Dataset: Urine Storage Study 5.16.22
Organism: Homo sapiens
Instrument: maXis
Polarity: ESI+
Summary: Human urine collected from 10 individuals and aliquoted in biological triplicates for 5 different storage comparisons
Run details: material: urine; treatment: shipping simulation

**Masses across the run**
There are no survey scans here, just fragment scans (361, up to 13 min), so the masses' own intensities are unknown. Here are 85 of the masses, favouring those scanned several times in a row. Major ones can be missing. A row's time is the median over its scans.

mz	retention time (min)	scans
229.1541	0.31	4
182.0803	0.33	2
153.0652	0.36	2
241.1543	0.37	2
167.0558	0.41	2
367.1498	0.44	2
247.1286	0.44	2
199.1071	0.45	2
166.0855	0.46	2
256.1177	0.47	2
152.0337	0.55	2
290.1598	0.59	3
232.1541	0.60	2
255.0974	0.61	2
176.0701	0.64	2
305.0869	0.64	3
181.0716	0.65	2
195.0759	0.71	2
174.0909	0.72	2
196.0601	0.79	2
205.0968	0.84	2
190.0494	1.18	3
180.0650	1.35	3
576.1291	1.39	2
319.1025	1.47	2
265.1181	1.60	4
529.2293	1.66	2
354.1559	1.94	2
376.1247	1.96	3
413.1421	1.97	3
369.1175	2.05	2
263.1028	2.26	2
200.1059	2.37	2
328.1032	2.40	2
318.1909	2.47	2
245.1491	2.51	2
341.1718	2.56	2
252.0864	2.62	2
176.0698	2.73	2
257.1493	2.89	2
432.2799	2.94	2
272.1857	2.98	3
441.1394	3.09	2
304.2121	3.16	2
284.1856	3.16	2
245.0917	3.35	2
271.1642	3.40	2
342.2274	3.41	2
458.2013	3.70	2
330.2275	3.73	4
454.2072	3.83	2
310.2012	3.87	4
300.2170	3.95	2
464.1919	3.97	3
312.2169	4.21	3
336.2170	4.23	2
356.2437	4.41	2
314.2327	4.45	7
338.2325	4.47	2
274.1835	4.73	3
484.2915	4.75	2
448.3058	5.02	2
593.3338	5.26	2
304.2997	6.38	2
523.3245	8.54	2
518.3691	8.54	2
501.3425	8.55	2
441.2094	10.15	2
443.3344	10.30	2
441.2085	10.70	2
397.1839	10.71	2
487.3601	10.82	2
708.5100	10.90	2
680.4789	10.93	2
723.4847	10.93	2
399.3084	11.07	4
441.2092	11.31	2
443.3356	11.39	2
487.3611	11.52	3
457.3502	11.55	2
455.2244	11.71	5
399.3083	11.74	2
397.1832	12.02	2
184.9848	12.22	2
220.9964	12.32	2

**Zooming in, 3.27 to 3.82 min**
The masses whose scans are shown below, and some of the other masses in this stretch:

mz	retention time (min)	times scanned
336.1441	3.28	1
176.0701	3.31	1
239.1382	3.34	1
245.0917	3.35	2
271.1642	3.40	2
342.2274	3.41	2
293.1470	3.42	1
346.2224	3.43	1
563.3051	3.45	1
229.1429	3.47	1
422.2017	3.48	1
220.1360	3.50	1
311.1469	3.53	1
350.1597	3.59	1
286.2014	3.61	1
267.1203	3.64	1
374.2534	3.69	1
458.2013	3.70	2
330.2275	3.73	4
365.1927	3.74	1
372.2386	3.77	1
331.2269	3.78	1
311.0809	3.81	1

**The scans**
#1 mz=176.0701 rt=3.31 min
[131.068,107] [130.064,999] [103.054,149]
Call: [M+H]+ of C10H9NO2, probably Indole-3-acetic acid, O=C(O)Cc1c[nH]c2ccccc12. Confidence 0.71. Class: Indoles and derivatives.
Peaks:
103.054 C8H7+
130.064 C9H8N+ indolylmethyl (quinolinium)
Ranked candidates for C10H9NO2 [M+H]+:
Indole-3-acetic acid, O=C(O)Cc1c[nH]c2ccccc12, p=0.71
something else, p=0.29

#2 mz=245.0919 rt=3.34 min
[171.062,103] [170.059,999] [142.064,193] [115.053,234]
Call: Likely formula C13H12N2O3 ([M+H]+, ion C13H13N2O3+). Confidence 1.00. Class: Carboxylic acids and derivatives.
Peaks:
115.053 C9H7+
142.064 C10H8N+
170.059 C11H8NO+

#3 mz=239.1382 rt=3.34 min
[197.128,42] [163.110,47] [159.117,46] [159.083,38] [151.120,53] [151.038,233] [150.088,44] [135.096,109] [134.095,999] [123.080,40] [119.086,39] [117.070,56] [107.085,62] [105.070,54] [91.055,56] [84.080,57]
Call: Ion formula C12H19N2O3+; adduct and structure open. This scan alone may not settle the call. Confidence 0.96.
Peaks:
84.080 C5H10N+
91.055 C7H7+
105.070 C8H9+
107.085 C8H11+
117.070 C9H9+
123.080 C8H11O+
134.095 C9H12N+
151.038 C8H7O3+
197.128 C10H17N2O2+

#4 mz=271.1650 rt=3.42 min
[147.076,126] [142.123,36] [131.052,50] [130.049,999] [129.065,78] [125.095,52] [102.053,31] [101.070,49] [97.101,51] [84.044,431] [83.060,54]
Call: Likely formula C13H22N2O4 ([M+H]+, ion C13H23N2O4+). Confidence 0.94. Class: Carboxylic acids and derivatives.
Peaks:
83.060 C4H7N2+
84.044 C4H6NO+
97.101 C7H13+
101.070 C4H9N2O+
125.095 C8H13O+
129.065 C5H9N2O2+
130.049 C5H8NO3+
147.076 C5H11N2O3+

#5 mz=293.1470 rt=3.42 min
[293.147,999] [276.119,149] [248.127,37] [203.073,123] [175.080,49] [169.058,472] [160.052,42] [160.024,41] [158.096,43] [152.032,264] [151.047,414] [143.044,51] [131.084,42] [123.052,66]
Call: Comes out with scan 4, and the two masses fit one molecule, C13H22N2O4, as [M+H]+ there and [M+Na]+ here. A weak lead: FA 8:1 amide of glutamine, C13H22N2O4, [M+Na]+. Confidence 0.55.
Peaks:
123.052 C4H8N2NaO+
131.084 C10H11+
143.044 C5H7N2O3+
151.047 C5H8N2NaO2+
152.032 C7H6NO3+
158.096 C11H12N+
169.058 C5H10N2NaO3+
276.119 C13H19NNaO4+
293.147 C13H22N2NaO4+ (precursor)

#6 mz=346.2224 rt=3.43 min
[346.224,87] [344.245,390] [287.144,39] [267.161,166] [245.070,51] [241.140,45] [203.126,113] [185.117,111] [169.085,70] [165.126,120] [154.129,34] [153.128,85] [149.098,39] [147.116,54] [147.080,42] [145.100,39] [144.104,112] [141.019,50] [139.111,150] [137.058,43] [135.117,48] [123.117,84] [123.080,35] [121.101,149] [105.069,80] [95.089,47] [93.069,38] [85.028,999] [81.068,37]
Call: Ion formula C17H32NO6+; adduct and structure open. Confidence 0.99.
Peaks:
85.028 C4H5O2+
105.069 C8H9+
121.101 C9H13+
123.117 C9H15+
135.117 C10H15+
137.058 C8H9O2+
139.111 C9H15O+
147.080 C10H11O+
147.116 C11H15+
153.128 C10H17O+
165.126 C11H17O+
169.085 C9H13O3+
185.117 C10H17O3+
203.126 C10H19O4+
346.224 C17H32NO6+ (precursor)

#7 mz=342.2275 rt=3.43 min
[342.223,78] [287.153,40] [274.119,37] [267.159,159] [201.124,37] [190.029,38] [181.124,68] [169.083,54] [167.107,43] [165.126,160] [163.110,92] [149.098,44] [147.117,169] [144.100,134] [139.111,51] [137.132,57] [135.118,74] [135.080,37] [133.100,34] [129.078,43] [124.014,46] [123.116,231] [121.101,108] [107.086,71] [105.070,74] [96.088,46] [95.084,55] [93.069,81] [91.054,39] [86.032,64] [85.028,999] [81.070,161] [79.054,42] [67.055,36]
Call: [M+H]+ of CAR 11:2;O, C18H31NO5 (rule-based lipid annotation).
Peaks:
79.054 C6H7+
81.070 C6H9+
85.028 C4H5O2+
93.069 C7H9+
95.084 C7H11+
105.070 C8H9+
107.086 C8H11+
121.101 C9H13+
123.116 C9H15+
137.132 C10H17+
139.111 C9H15O+
144.100 C7H14NO2+
147.117 C11H15+
163.110 C11H15O+
165.126 C11H17O+
167.107 C10H15O2+
267.159 C15H23O4+
342.223 C18H32NO5+ (precursor)

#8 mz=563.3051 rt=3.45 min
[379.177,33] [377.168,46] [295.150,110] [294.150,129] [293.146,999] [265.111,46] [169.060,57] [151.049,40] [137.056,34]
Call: Appears at about the same time as scan 5, and the two masses fit one molecule, C13H22N2O4, as [M+Na]+ there and [2M+Na]+ here. That would make the ion C26H44N4NaO8+.
Peaks:
169.060 C7H9N2O3+

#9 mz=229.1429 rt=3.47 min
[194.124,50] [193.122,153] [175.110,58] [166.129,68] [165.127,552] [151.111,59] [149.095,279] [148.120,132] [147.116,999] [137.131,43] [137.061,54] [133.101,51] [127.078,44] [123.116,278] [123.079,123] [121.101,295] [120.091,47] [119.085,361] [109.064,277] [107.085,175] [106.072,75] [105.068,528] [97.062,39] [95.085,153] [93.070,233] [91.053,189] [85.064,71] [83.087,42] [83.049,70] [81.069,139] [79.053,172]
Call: C12H20O4, [M+H]+: FA 12:2;O2 or an isomer (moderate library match). Compound class: fatty acid.
Peaks:
79.053 C6H7+
81.069 C6H9+
83.049 C5H7O+
85.064 C5H9O+
91.053 C7H7+
93.070 C7H9+
95.085 C7H11+
105.068 C8H9+
107.085 C8H11+
109.064 C7H9O+
119.085 C9H11+
121.101 C9H13+
123.079 C8H11O+
123.116 C9H15+
133.101 C10H13+
137.131 C10H17+
147.116 C11H15+
165.127 C11H17O+
175.110 C12H15O+
193.122 C12H17O2+

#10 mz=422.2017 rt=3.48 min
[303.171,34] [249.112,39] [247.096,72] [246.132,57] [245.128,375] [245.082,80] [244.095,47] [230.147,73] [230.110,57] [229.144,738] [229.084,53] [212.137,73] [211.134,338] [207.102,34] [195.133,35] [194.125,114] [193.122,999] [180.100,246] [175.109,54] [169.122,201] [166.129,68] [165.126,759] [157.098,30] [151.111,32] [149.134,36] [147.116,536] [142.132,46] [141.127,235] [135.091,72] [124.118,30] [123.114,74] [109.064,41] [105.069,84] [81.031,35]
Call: Ion formula C18H32NO10+; adduct and structure open. Confidence 0.96.
Peaks:
105.069 C8H9+
109.064 C7H9O+
141.127 C9H17O+
147.116 C11H15+
165.126 C11H17O+
169.122 C10H17O2+
193.122 C12H17O2+
211.134 C15H17N+•
229.084 C14H13O3+
229.144 C15H19NO+•

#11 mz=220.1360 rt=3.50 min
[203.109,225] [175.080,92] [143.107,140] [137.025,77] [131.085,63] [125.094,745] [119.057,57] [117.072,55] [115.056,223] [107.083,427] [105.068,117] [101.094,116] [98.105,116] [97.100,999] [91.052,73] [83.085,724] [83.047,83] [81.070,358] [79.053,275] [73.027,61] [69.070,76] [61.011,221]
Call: Tentative composition C10H22NO2S+. This spectrum alone may not be enough to confirm it. Confidence 0.80.
Peaks:
61.011 C2H5S+
69.070 C5H9+
73.027 C3H5O2+
79.053 C6H7+
81.070 C6H9+
83.085 C6H11+
97.100 C7H13+
115.056 C6H11S+
117.072 C6H13S+
125.094 C8H13O+
143.107 C8H15O2+
203.109 C10H19O2S+

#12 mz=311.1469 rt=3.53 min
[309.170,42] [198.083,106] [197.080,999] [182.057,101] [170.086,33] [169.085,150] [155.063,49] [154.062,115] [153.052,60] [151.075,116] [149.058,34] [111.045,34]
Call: Likely formula C16H22O6 ([M+H]+, ion C16H23O6+). Confidence 0.76.
Peaks:
151.075 C9H11O2+
154.062 C8H10O3+•
169.085 C9H13O3+
182.057 C9H10O4+•
197.080 C10H13O4+
Ranked candidates for C16H22O6 [M+H]+:
COC1=C(OC)C(=O)C(CCC(C)CCC(=O)O)=C(C)C1=O, p=0.23
COc1c(O)c(C)c2c(c1OC)OC(C)(CCC(=O)O)CC2, p=0.14
something else, p=0.63

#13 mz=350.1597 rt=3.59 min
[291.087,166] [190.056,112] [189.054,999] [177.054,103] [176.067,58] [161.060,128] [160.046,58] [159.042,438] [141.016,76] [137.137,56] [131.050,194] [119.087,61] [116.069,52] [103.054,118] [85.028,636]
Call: Ion formula C18H24NO6+; adduct and structure open. Confidence 0.92.
Peaks:
85.028 C4H5O2+
103.054 C8H7+
131.050 C9H7O+
141.016 C6H5O4+
159.042 C10H7O2+
161.060 C10H9O2+
177.054 C10H9O3+
189.054 C11H9O3+

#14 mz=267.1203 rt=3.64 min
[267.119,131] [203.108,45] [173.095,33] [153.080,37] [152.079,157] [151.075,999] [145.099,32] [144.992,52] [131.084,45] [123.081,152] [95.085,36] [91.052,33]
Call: Formula candidates: C14H19O5+, score 0.22. Low-mass fragments fit 123.081 C8H11O+.

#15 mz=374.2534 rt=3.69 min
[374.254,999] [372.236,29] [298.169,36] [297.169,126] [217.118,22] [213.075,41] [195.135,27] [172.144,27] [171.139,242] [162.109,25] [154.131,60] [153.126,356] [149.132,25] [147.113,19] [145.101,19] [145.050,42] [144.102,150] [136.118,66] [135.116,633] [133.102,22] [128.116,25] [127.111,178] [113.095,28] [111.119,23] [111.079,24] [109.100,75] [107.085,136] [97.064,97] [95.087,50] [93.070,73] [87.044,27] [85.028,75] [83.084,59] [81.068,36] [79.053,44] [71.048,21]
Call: Likely formula C19H35NO6 ([M+H]+, ion C19H36NO6+). Confidence 0.81.
Peaks:
79.053 C6H7+
83.084 C6H11+
85.028 C4H5O2+
87.044 C4H7O2+
93.070 C7H9+
97.064 C6H9O+
107.085 C8H11+
109.100 C8H13+
113.095 C7H13O+
127.111 C8H15O+
135.116 C10H15+
144.102 C7H14NO2+
145.050 C6H9O4+
153.126 C10H17O+
297.169 C16H25O5+
374.254 C19H36NO6+ (precursor)
Ranked candidates for C19H35NO6 [M+H]+:
CCCCCC(O)C1CCC(CC(=O)OC(CC(=O)[O-])C[N+](C)(C)C)O1 (in silico), p=0.12
something else, p=0.88

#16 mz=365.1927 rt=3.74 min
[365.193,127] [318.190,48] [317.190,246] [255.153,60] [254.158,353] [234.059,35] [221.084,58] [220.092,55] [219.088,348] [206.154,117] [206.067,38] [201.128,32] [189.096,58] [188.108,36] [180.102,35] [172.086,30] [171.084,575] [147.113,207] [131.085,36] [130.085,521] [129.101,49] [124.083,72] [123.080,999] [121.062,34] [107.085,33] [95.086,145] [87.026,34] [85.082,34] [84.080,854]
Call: Likely formula C16H32N2O3S2 ([M+H]+, ion C16H33N2O3S2+). Confidence 0.76. Class: Carboxylic acids and derivatives.
Peaks:
84.080 C5H10N+
95.086 C7H11+
123.080 C8H11O+
129.101 C6H13N2O+
130.085 C6H12NO2+
147.113 C6H15N2O2+
171.084 C9H15OS+
206.154 C13H20NO+
254.158 C14H24NOS+
255.153 C13H23N2OS+
365.193 C16H33N2O3S2+ (precursor)
Ranked candidates for C16H32N2O3S2 [M+H]+:
CSCCC(CCCCC(=O)NCCCCC(N)C(=O)O)SC (in silico), p=0.18
something else, p=0.82

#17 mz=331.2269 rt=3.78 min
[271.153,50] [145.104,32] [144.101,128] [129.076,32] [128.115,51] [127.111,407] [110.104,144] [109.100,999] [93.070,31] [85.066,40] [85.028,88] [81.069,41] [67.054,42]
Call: Tentative composition C21H31O3+. This spectrum alone may not be enough to confirm it. Confidence 0.55.
Peaks:
67.054 C5H7+
81.069 C6H9+
85.028 C4H5O2+
85.066 C5H9O+
109.100 C8H13+
127.111 C8H15O+

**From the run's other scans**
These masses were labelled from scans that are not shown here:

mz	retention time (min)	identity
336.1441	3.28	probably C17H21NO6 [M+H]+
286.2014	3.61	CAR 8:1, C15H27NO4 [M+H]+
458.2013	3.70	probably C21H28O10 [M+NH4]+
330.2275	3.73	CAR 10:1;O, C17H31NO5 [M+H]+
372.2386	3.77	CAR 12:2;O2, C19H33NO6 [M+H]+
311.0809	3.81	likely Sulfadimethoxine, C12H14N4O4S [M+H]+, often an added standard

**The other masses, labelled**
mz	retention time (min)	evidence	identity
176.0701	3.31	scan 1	likely Indole-3-acetic acid, C10H9NO2 [M+H]+
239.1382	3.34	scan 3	probably C12H19N2O3+
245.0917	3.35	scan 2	probably C13H12N2O3 [M+H]+
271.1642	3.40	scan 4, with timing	probably [M+H]+ of the molecule that gives 293.1470 (tentatively FA 8:1 amide of glutamine)
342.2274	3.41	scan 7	CAR 11:2;O, C18H31NO5 [M+H]+
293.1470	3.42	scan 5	tentatively FA 8:1 amide of glutamine, C13H22N2O4 [M+Na]+
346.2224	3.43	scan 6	C17H32NO6+
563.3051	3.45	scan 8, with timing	probably [2M+Na]+ of the molecule that gives 293.1470 (tentatively FA 8:1 amide of glutamine)
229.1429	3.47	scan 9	tentatively FA 12:2;O2 or an isomer, C12H20O4 [M+H]+
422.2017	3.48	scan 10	C18H32NO10+
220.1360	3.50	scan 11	tentatively C10H22NO2S+
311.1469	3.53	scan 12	probably C16H22O6 [M+H]+
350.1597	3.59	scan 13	C18H24NO6+
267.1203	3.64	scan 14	unknown
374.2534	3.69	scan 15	probably C19H35NO6 [M+H]+
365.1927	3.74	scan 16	probably C16H32N2O3S2 [M+H]+
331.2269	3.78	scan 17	tentatively C21H31O3+

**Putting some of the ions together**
- At 3.42 min, 3 masses probably come from one molecule, tentatively FA 8:1 amide of glutamine (C13H22N2O4): 293.1470 [M+Na]+, 271.1642 [M+H]+ and 563.3051 [2M+Na]+.